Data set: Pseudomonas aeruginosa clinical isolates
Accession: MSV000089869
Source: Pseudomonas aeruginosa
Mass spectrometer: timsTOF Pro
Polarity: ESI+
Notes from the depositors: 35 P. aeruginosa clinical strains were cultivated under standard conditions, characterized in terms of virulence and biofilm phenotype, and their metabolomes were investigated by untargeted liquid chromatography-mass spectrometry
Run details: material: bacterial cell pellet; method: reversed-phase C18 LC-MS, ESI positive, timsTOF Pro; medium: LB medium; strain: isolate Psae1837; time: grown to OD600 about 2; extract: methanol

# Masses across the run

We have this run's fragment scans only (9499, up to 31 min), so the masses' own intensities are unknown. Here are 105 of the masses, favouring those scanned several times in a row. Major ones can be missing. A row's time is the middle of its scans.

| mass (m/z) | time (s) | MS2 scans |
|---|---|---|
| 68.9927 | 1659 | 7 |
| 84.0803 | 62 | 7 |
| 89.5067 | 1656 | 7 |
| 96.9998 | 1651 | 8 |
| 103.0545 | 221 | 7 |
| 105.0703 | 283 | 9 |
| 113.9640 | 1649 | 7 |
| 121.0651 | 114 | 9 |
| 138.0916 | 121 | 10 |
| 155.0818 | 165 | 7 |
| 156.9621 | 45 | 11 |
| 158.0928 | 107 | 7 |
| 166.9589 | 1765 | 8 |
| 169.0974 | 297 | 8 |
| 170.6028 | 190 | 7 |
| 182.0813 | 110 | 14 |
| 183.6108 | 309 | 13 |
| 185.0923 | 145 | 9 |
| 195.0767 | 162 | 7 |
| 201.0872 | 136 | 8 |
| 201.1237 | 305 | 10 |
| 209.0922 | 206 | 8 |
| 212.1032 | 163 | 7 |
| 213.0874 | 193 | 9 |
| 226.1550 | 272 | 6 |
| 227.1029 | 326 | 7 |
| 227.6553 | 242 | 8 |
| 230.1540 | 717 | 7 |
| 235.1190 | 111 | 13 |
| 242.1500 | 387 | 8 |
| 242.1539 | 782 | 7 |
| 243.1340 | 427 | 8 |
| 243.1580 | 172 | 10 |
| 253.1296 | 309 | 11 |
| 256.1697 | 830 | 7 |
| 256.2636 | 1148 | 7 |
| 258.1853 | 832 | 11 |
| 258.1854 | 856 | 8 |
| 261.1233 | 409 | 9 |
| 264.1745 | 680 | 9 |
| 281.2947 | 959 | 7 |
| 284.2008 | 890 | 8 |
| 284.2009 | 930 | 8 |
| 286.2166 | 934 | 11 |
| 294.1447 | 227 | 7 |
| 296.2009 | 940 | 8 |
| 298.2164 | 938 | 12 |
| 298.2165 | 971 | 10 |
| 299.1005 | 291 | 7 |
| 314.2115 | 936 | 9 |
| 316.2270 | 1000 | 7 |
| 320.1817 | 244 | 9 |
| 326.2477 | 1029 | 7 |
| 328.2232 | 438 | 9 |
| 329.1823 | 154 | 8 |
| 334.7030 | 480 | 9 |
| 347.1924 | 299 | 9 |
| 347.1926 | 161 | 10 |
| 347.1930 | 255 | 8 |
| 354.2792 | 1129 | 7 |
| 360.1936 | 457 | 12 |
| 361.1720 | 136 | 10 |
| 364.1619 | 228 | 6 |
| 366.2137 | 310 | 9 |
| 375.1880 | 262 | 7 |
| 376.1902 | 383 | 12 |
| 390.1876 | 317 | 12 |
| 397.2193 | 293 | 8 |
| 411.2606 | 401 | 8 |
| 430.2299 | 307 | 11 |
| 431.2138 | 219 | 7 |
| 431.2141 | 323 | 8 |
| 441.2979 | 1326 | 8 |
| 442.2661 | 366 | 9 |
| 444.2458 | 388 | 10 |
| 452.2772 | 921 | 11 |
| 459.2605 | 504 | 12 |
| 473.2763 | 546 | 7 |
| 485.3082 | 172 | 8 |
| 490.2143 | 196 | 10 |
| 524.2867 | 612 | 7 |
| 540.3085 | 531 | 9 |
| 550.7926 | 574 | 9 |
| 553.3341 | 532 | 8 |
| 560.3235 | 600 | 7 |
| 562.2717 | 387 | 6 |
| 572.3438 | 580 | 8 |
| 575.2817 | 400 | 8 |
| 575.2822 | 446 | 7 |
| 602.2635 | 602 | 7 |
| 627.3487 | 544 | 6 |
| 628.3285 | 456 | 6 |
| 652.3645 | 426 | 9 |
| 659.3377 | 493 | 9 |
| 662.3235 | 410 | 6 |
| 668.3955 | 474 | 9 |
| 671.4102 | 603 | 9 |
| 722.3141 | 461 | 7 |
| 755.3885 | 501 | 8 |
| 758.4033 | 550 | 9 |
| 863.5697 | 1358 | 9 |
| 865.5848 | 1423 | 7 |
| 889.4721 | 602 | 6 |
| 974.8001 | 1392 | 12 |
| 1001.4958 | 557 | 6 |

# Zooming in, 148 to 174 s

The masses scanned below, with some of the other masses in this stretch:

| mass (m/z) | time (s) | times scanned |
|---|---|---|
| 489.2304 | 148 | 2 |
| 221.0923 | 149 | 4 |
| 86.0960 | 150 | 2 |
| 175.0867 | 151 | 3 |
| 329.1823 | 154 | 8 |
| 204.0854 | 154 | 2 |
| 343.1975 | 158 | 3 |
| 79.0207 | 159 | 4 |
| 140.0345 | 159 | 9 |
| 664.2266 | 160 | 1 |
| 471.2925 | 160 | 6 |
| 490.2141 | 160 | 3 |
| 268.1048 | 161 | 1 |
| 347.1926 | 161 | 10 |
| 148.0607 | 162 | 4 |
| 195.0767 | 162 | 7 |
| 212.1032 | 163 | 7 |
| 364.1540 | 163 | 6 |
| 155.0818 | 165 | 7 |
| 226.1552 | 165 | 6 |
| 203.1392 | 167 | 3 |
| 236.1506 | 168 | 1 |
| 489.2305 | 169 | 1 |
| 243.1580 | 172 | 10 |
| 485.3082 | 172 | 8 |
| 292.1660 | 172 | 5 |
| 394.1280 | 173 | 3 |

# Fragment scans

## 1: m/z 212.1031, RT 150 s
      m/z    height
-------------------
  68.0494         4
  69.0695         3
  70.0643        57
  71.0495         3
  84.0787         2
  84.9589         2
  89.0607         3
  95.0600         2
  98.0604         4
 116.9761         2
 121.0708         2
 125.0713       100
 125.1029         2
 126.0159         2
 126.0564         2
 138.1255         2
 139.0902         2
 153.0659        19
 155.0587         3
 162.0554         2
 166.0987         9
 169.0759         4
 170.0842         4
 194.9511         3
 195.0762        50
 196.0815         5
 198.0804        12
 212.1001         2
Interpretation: C9H14N3O3+; most likely C9H13N3O3 as [M+H]+. No structure assigned. Confidence 0.94.
Candidates for C9H13N3O3 [M+H]+, with the chance of each: 0.12 NC(=O)CC1NC(=O)C2CCCN2C1=O (in silico) | 0.88 not listed
Fragment ions: m/z 68.0494 C4H6N+ | m/z 70.0643 C4H8N+ | m/z 125.0713 C6H9N2O+ (C3H5NO2 lost) | m/z 153.0659 C7H9N2O2+ (C2H5NO lost) | m/z 166.0987 C8H12N3O+ (CH2O2 lost) | m/z 195.0762 C9H11N2O3+ (NH3 lost)

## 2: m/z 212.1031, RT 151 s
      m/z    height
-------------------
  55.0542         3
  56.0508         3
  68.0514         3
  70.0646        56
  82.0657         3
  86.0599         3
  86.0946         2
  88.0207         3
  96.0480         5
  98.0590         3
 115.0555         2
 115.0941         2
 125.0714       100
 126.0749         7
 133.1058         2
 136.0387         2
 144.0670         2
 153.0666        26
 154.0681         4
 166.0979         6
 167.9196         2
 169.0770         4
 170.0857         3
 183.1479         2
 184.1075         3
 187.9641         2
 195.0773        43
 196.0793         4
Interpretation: C9H14N3O3+; most likely C9H13N3O3 as [M+H]+. No structure assigned. Confidence 0.94. Likely class: Carboxylic acids and derivatives.
Candidates for C9H13N3O3 [M+H]+, with the chance of each: 0.12 NC(=O)CC1NC(=O)C2CCCN2C1=O (in silico) | 0.88 not listed
Fragment ions: m/z 70.0646 C4H8N+ | m/z 125.0714 C6H9N2O+ (C3H5NO2 lost) | m/z 153.0666 C7H9N2O2+ (C2H5NO lost) | m/z 166.0979 C8H12N3O+ (CH2O2 lost) | m/z 195.0773 C9H11N2O3+ (NH3 lost)

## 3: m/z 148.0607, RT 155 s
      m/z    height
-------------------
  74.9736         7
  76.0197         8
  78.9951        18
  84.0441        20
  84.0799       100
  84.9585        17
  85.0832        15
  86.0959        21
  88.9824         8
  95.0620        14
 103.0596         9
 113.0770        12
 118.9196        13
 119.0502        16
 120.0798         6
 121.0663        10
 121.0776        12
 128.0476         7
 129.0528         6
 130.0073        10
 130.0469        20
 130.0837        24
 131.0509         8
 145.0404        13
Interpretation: Composition C5H10NO4+; not identified further. A better scan would help confirm this. Some main peaks are unassigned, so the spectrum may be mixed.

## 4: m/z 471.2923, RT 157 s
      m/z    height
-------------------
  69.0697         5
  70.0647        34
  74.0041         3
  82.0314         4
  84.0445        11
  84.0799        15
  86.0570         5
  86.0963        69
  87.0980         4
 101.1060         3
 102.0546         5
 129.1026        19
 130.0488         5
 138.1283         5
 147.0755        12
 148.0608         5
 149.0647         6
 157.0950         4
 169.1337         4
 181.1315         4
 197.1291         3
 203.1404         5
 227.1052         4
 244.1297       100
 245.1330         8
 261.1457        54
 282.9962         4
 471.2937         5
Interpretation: C21H39N6O6+; most likely C21H38N6O6 as [M+H]+. No structure assigned. Confidence 0.96.
Candidates for C21H38N6O6 [M+H]+, with the chance of each: 0.20 CC(C)C(NC(=O)C(N)CCCCN)C(=O)N1CCCC1C(=O)NC(CCC(N)=O)C(=O)O (in silico) | 0.80 not listed
Fragment ions: m/z 69.0697 C5H9+ | m/z 70.0647 C4H8N+ | m/z 84.0445 C4H6NO+ | m/z 84.0799 C5H10N+ | m/z 86.0963 C5H12N+ | m/z 102.0546 C4H8NO2+ | m/z 129.1026 C6H13N2O+ | m/z 138.1283 C9H16N+ | m/z 148.0608 C5H10NO4+ | m/z 169.1337 C9H17N2O+ | m/z 227.1052 C11H11N6+ | m/z 244.1297 C10H18N3O4+ | m/z 261.1457 C11H21N2O5+ | m/z 471.2937 C21H39N6O6+ precursor

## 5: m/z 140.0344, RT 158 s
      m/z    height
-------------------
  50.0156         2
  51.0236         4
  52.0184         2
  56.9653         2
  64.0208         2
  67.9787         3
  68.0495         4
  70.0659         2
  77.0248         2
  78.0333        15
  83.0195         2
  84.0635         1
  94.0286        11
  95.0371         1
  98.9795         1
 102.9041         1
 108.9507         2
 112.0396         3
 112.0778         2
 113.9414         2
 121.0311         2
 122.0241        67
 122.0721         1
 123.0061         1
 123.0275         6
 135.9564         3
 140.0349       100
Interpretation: Likely 6-hydroxynicotinate, O=C(O)c1ccc(=O)[nH]c1 (C6H5NO3, [M+H]+). Confidence 0.71.
Candidates for C6H5NO3 [M+H]+, with the chance of each: 0.71 6-hydroxynicotinate, O=C(O)c1ccc(=O)[nH]c1 | 0.29 not listed
Fragment ions: m/z 51.0236 C4H3+ (C2H3NO3 lost) | m/z 68.0495 C4H6N+ (C2O3 lost) | m/z 78.0333 C5H4N+ (CH2O3 lost) | m/z 94.0286 C5H4NO+ (CH2O2 lost) | m/z 122.0241 C6H4NO2+ (H2O lost) | m/z 140.0349 C6H6NO3+ precursor

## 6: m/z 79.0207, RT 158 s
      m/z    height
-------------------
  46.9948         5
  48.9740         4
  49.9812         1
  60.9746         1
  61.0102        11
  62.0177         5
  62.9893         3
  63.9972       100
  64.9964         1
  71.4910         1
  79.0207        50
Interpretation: Likely Dimethyl sulfoxide, C[S+](C)[O-] (C2H6OS, [M+H]+). Confidence 0.78.
Candidates for C2H6OS [M+H]+, with the chance of each: 0.78 Dimethyl sulfoxide, C[S+](C)[O-] | 0.22 not listed
Fragment ions: m/z 46.9948 CH3S+ (CH4O lost) | m/z 48.9740 HOS+ (C2H6 lost) | m/z 61.0102 C2H5S+ (H2O lost) | m/z 79.0207 C2H7OS+ precursor

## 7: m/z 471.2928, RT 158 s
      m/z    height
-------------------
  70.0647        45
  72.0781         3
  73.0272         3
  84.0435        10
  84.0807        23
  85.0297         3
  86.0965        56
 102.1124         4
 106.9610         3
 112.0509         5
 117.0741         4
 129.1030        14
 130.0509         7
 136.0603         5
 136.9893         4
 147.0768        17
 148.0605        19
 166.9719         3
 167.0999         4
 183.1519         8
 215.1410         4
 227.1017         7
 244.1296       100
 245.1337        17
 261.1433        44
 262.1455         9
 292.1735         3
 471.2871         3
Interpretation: C21H39N6O6+; most likely C21H38N6O6 as [M+H]+. No structure assigned. Confidence 0.96.
Candidates for C21H38N6O6 [M+H]+, with the chance of each: 0.20 CC(C)C(NC(=O)C(N)CCCCN)C(=O)N1CCCC1C(=O)NC(CCC(N)=O)C(=O)O (in silico) | 0.80 not listed
Fragment ions: m/z 70.0647 C4H8N+ | m/z 84.0807 C5H10N+ | m/z 86.0965 C5H12N+ | m/z 112.0509 C4H6N3O+ | m/z 129.1030 C6H13N2O+ | m/z 130.0509 C5H8NO3+ | m/z 136.0603 C4H10NO4+ | m/z 147.0768 C5H11N2O3+ | m/z 148.0605 C5H10NO4+ | m/z 244.1296 C10H18N3O4+

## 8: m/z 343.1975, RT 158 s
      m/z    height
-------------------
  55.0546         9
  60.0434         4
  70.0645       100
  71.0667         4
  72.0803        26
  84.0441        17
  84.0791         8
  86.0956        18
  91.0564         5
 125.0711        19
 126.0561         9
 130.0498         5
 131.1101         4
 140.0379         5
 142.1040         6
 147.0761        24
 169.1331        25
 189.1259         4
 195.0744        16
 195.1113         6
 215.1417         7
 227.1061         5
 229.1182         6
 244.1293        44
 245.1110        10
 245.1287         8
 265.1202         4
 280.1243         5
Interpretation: Tentatively Val-Pro-Gln, CC(C)C(N)C(=O)N1CCCC1C(=O)NC(CCC(N)=O)C(=O)O or a related isomer (C15H26N4O5, [M+H]+). Confidence 0.55. Likely class: Carboxylic acids and derivatives.
Fragment ions: m/z 55.0546 C4H7+ | m/z 70.0645 C4H8N+ | m/z 72.0803 C4H10N+ | m/z 84.0441 C4H6NO+ | m/z 86.0956 C5H12N+ | m/z 125.0711 C6H9N2O+ | m/z 126.0561 C6H8NO2+ | m/z 130.0498 C5H8NO3+ | m/z 147.0761 C5H11N2O3+ | m/z 169.1331 C9H17N2O+ | m/z 229.1182 C10H17N2O4+ | m/z 244.1293 C10H18N3O4+ (C5H9NO lost) | m/z 245.1287 C14H17N2O2+

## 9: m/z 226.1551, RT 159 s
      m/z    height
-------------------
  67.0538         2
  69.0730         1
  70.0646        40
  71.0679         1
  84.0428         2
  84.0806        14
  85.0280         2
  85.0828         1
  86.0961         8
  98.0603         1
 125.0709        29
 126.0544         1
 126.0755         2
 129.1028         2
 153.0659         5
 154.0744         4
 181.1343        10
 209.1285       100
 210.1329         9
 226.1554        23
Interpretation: C11H20N3O2+; most likely C11H19N3O2 as [M+H]+. No structure assigned. Confidence 0.82. Likely class: Carboxylic acids and derivatives.
Fragment ions: m/z 70.0646 C4H8N+ | m/z 84.0806 C5H10N+ | m/z 86.0961 C5H12N+ | m/z 125.0709 C6H9N2O+ | m/z 153.0659 C7H9N2O2+ (C4H11N lost) | m/z 181.1343 C10H17N2O+ (CH3NO lost) | m/z 209.1285 C11H17N2O2+ (NH3 lost) | m/z 226.1554 C11H20N3O2+ precursor

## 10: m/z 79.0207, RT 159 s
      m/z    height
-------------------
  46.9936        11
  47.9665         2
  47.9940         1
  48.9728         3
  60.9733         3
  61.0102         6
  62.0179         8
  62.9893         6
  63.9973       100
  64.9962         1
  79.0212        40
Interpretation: Likely Dimethyl sulfoxide, C[S+](C)[O-] (C2H6OS, [M+H]+). Confidence 0.78.
Candidates for C2H6OS [M+H]+, with the chance of each: 0.78 Dimethyl sulfoxide, C[S+](C)[O-] | 0.22 not listed
Fragment ions: m/z 61.0102 C2H5S+ (H2O lost) | m/z 62.9893 CH3OS+ (CH4 lost) | m/z 79.0212 C2H7OS+ precursor

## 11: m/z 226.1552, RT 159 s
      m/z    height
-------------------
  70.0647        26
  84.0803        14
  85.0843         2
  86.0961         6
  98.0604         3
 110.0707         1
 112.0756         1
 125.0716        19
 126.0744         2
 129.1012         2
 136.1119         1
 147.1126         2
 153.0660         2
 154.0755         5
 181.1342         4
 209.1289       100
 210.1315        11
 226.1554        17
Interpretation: C11H20N3O2+; most likely C11H19N3O2 as [M+H]+. No structure assigned. Confidence 0.82.
Fragment ions: m/z 70.0647 C4H8N+ | m/z 84.0803 C5H10N+ | m/z 86.0961 C5H12N+ | m/z 125.0716 C6H9N2O+ | m/z 209.1289 C11H17N2O2+ (NH3 lost) | m/z 226.1554 C11H20N3O2+ precursor

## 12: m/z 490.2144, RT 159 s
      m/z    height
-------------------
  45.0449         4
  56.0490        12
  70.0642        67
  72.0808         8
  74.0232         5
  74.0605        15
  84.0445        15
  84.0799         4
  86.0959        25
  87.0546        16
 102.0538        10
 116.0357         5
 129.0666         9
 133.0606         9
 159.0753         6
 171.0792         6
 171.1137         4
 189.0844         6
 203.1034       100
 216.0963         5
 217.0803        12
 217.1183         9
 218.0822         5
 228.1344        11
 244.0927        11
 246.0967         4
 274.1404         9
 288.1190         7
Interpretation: C19H32N5O10+; most likely C19H31N5O10 as [M+H]+. No structure assigned. Confidence 0.92.
Fragment ions: m/z 56.0490 C3H6N+ | m/z 72.0808 C4H10N+ | m/z 74.0232 C2H4NO2+ | m/z 74.0605 C3H8NO+ | m/z 84.0445 C4H6NO+ | m/z 86.0959 C5H12N+ | m/z 87.0546 C3H7N2O+ | m/z 129.0666 C5H9N2O2+ | m/z 133.0606 C4H9N2O3+ | m/z 203.1034 C8H15N2O4+ | m/z 217.0803 C6H11N5O4+• | m/z 217.1183 C9H17N2O4+ | m/z 228.1344 C10H18N3O3+ | m/z 244.0927 C9H14N3O5+ | m/z 246.0967 C10H16NO6+ | m/z 274.1404 C11H20N3O5+ | m/z 288.1190 C11H18N3O6+

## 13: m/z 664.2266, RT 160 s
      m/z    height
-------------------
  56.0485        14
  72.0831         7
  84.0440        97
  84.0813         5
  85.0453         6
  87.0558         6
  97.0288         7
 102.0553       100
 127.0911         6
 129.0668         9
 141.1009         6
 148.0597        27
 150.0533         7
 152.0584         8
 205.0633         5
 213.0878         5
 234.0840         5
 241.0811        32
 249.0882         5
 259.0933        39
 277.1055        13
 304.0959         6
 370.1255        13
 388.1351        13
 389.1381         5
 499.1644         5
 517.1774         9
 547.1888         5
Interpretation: C25H38N5O16+; most likely C25H37N5O16 as [M+H]+. No structure assigned. Confidence 0.89.
Candidates for C25H37N5O16 [M+H]+, with the chance of each: 0.12 NC(CCC(=O)O)C(=O)NC(CCC(=O)O)C(=O)NC(CCC(=O)O)C(=O)NC(CCC(=O)O)C(=O)NC(CCC(=O)O)C(=O)O (in silico) | 0.88 not listed
Fragment ions: m/z 84.0440 C4H6NO+ | m/z 84.0813 C5H10N+ | m/z 87.0558 C3H7N2O+ | m/z 97.0288 C5H5O2+ | m/z 102.0553 C4H8NO2+ | m/z 129.0668 C5H9N2O2+ | m/z 148.0597 C5H10NO4+ | m/z 213.0878 C9H13N2O4+ | m/z 234.0840 C6H12N5O5+ | m/z 241.0811 C8H11N5O4+• | m/z 249.0882 C12H13N2O4+ | m/z 259.0933 C10H15N2O6+ | m/z 277.1055 C13H15N3O4+• | m/z 370.1255 C15H20N3O8+ | m/z 388.1351 C15H22N3O9+ | m/z 547.1888 C21H31N4O13+

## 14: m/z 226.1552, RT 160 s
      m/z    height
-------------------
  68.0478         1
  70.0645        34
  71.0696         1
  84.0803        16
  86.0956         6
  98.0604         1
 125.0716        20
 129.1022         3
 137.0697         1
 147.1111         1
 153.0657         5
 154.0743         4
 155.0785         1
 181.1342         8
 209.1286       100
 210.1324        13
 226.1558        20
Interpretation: C11H20N3O2+; most likely C11H19N3O2 as [M+H]+. No structure assigned. Confidence 0.81.
Fragment ions: m/z 70.0645 C4H8N+ | m/z 84.0803 C5H10N+ | m/z 86.0956 C5H12N+ | m/z 125.0716 C6H9N2O+ | m/z 153.0657 C7H9N2O2+ (C4H11N lost) | m/z 181.1342 C10H17N2O+ (CH3NO lost) | m/z 209.1286 C11H17N2O2+ (NH3 lost) | m/z 226.1558 C11H20N3O2+ precursor

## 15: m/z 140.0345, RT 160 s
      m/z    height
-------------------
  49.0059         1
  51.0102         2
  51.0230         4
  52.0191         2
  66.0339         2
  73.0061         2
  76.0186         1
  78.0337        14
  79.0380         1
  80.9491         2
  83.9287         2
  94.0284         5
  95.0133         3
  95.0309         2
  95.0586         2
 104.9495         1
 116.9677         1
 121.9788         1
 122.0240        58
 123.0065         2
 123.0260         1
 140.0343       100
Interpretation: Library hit: 6-hydroxynicotinate; C6H5NO3; [M+H]+; O=C(O)c1ccc(O)nc1.
Fragment ions: m/z 51.0230 C4H3+ (C2H3NO3 lost) | m/z 66.0339 C4H4N+ (C2H2O3 lost) | m/z 78.0337 C5H4N+ (CH2O3 lost) | m/z 94.0284 C5H4NO+ (CH2O2 lost) | m/z 95.0133 C5H3O2+ (CH3NO lost) | m/z 122.0240 C6H4NO2+ (H2O lost) | m/z 140.0343 C6H6NO3+ precursor

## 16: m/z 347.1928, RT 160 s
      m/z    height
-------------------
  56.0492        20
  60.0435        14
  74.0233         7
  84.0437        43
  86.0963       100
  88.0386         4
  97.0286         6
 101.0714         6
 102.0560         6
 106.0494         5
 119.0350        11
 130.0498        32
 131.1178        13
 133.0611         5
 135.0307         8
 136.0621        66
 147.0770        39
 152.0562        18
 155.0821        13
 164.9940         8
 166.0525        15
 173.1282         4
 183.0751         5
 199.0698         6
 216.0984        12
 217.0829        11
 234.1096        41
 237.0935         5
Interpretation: C14H27N4O6+; most likely C14H26N4O6 as [M+H]+. No structure assigned. Confidence 0.98.
Fragment ions: m/z 56.0492 C3H6N+ | m/z 74.0233 C2H4NO2+ | m/z 84.0437 C4H6NO+ | m/z 86.0963 C5H12N+ | m/z 88.0386 C3H6NO2+ | m/z 97.0286 C5H5O2+ | m/z 101.0714 C4H9N2O+ | m/z 102.0560 C4H8NO2+ | m/z 106.0494 C3H8NO3+ | m/z 130.0498 C5H8NO3+ | m/z 131.1178 C6H15N2O+ | m/z 133.0611 C4H9N2O3+ | m/z 135.0307 C5H3N4O+ | m/z 147.0770 C5H11N2O3+ | m/z 152.0562 C4H10NO5+ | m/z 155.0821 C7H11N2O2+ | m/z 166.0525 C11H6N2+• | m/z 173.1282 C8H17N2O2+ | m/z 216.0984 C8H14N3O4+ | m/z 217.0829 C8H13N2O5+ | m/z 234.1096 C8H16N3O5+

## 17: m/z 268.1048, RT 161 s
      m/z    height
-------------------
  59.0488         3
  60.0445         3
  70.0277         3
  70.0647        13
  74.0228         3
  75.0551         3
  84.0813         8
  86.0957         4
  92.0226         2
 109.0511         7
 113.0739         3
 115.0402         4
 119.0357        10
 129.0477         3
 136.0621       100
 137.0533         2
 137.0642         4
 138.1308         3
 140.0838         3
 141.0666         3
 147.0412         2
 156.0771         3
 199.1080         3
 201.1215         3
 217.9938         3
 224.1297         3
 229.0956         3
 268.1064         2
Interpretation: C10H14N5O4+; most likely C10H13N5O4 as [M+H]+. No structure assigned. Confidence 0.92.
Candidates for C10H13N5O4 [M+H]+, with the chance of each: 0.19 OCC1OC(N=C2N=CNC3=NC=NC23)C(O)C1O | 0.18 Adenosine, Nc1ncnc2c1ncn2C1OC(CO)C(O)C1O | 0.04 2-(hydroxymethyl)-5-(6-imino-7H-purin-3-yl)oxolane-3,4-diol, N=c1ncn(C2OC(CO)C(O)C2O)c2nc[nH]c12 | 0.59 not listed
Fragment ions: m/z 70.0647 C4H8N+ | m/z 84.0813 C5H10N+ | m/z 109.0511 C4H5N4+ | m/z 119.0357 C5H3N4+ | m/z 136.0621 C5H6N5+ | m/z 268.1064 C10H14N5O4+ precursor

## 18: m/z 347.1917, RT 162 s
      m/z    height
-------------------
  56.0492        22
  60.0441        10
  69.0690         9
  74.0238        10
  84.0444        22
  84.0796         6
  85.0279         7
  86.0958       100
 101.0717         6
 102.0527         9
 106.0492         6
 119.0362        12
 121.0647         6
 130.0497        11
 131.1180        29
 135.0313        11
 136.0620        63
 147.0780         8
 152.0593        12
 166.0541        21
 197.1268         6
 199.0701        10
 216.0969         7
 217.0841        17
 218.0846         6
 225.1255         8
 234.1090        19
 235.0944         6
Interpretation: Tentatively Leu-Gln-Ser, CC(C)CC(N)C(=O)NC(CCC(N)=O)C(=O)NC(CO)C(=O)O or a related isomer (C14H26N4O6, [M+H]+). Confidence 0.50.
Candidates for C14H26N4O6 [M+H]+, with the chance of each: 0.36 Leu-Gln-Ser, CC(C)CC(N)C(=O)NC(CCC(N)=O)C(=O)NC(CO)C(=O)O | 0.09 Ile-Gln-Ser, CCC(C)C(N)C(=O)NC(CCC(N)=O)C(=O)NC(CO)C(=O)O | 0.55 not listed
Fragment ions: m/z 56.0492 C3H6N+ | m/z 60.0441 C2H6NO+ | m/z 69.0690 C5H9+ | m/z 74.0238 C2H4NO2+ | m/z 84.0444 C4H6NO+ | m/z 85.0279 C4H5O2+ | m/z 86.0958 C5H12N+ | m/z 101.0717 C4H9N2O+ | m/z 106.0492 C3H8NO3+ | m/z 119.0362 C5H3N4+ | m/z 121.0647 C8H9O+ | m/z 130.0497 C5H8NO3+ | m/z 131.1180 C6H15N2O+ | m/z 217.0841 C11H11N3O2+• | m/z 234.1090 C8H16N3O5+

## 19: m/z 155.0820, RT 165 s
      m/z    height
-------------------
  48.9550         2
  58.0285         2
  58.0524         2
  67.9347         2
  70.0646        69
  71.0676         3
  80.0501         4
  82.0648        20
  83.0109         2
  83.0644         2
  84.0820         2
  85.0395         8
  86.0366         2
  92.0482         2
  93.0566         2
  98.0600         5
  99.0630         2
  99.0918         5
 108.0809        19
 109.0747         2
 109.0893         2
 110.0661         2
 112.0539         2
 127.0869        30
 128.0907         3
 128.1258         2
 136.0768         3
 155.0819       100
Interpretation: Likely Cyclo-prolylglycine, O=C1NCC(=O)N2CCCC12 or a close isomer (C7H10N2O2, [M+H]+). Confidence 0.86. Likely class: Carboxylic acids and derivatives.
Fragment ions: m/z 70.0646 C4H8N+ (C3H3NO2 lost) | m/z 80.0501 C5H6N+ (C2H5NO2 lost) | m/z 82.0648 C5H8N+ (C2H3NO2 lost) | m/z 85.0395 C3H5N2O+ (C4H6O lost) | m/z 98.0600 C5H8NO+ (C2H3NO lost) | m/z 99.0918 C5H11N2+ (C2O2 lost) | m/z 127.0869 C6H11N2O+ (CO lost) | m/z 155.0819 C7H11N2O2+ precursor

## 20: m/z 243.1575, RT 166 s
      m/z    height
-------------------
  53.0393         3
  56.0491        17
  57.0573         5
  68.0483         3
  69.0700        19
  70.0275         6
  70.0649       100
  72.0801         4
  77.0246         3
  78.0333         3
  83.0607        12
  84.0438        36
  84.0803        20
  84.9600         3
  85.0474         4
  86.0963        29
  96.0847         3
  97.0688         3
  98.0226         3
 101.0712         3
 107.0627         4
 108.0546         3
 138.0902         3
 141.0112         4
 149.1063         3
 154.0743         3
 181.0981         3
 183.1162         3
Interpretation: By mass alone: 86.0963 C5H12N+, 84.0803 C5H10N+, 83.0607 C4H7N2+, 70.0649 C4H8N+, 69.0700 C5H9+, 56.0491 C3H6N+.

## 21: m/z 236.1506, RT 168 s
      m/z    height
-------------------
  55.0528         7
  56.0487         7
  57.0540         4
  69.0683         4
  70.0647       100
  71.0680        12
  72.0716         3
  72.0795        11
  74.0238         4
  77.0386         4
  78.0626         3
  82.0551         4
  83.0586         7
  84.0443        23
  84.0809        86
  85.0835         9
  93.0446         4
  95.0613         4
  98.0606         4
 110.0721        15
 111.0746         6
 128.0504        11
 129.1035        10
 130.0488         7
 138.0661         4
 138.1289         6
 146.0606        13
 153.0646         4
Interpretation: Composition C11H18N5O+; not identified further. Another ion of the same compound would help confirm this. Confidence 0.98.
Fragment ions: m/z 56.0487 C3H6N+ | m/z 70.0647 C4H8N+ | m/z 84.0443 C4H6NO+ | m/z 84.0809 C5H10N+ | m/z 95.0613 C5H7N2+ | m/z 110.0721 C5H8N3+ | m/z 128.0504 C9H6N+ | m/z 138.0661 C6H8N3O+ (C5H10N2 lost) | m/z 138.1289 C9H16N+ (C2H2N4O lost) | m/z 146.0606 C9H8NO+ (C2H10N4 lost)

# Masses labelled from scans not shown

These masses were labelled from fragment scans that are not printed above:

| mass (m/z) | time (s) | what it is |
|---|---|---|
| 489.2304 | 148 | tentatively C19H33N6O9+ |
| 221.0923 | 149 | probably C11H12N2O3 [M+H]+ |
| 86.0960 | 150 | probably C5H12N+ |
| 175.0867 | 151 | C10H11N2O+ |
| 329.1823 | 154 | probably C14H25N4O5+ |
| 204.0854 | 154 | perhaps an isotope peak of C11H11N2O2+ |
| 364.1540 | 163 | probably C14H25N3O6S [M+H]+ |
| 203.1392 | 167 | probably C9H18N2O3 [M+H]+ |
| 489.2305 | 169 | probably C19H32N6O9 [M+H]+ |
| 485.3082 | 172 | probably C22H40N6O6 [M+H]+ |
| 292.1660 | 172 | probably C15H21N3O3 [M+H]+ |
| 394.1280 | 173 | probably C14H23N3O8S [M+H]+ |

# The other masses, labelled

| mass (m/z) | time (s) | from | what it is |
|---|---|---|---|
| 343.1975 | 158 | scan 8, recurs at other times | tentatively Val-Pro-Gln or an isomer, C15H26N4O5 [M+H]+ (perhaps background, or a peak's tail) |
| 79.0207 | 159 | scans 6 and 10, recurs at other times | likely Dimethyl sulfoxide, C2H6OS [M+H]+, usually a lab contaminant (perhaps background, or a peak's tail) |
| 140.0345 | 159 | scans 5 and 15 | likely 6-hydroxynicotinate, C6H5NO3 [M+H]+ |
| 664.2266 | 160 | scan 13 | probably C25H37N5O16 [M+H]+ |
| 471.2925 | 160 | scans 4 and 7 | probably C21H38N6O6 [M+H]+ |
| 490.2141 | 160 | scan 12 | probably C19H31N5O10 [M+H]+ |
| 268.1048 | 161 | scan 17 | probably C10H13N5O4 [M+H]+ |
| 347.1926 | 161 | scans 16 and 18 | tentatively Leu-Gln-Ser or an isomer, C14H26N4O6 [M+H]+ |
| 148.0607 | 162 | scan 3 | probably C5H10NO4+ (the spectrum may be mixed) |
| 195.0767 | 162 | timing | probably [M+H-NH3]+ of the molecule that gives 212.1032 (C9H13N3O3) |
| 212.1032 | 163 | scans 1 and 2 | probably C9H13N3O3 [M+H]+ |
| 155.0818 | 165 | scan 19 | likely Cyclo-prolylglycine or an isomer, C7H10N2O2 [M+H]+ |
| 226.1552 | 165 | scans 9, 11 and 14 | probably C11H19N3O2 [M+H]+ |
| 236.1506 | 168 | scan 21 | probably C11H18N5O+ |
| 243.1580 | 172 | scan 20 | not assigned |

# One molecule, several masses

- At 163 s, 2 masses probably come from one molecule, C9H13N3O3: 212.1032 [M+H]+ and 195.0767 [M+H-NH3]+.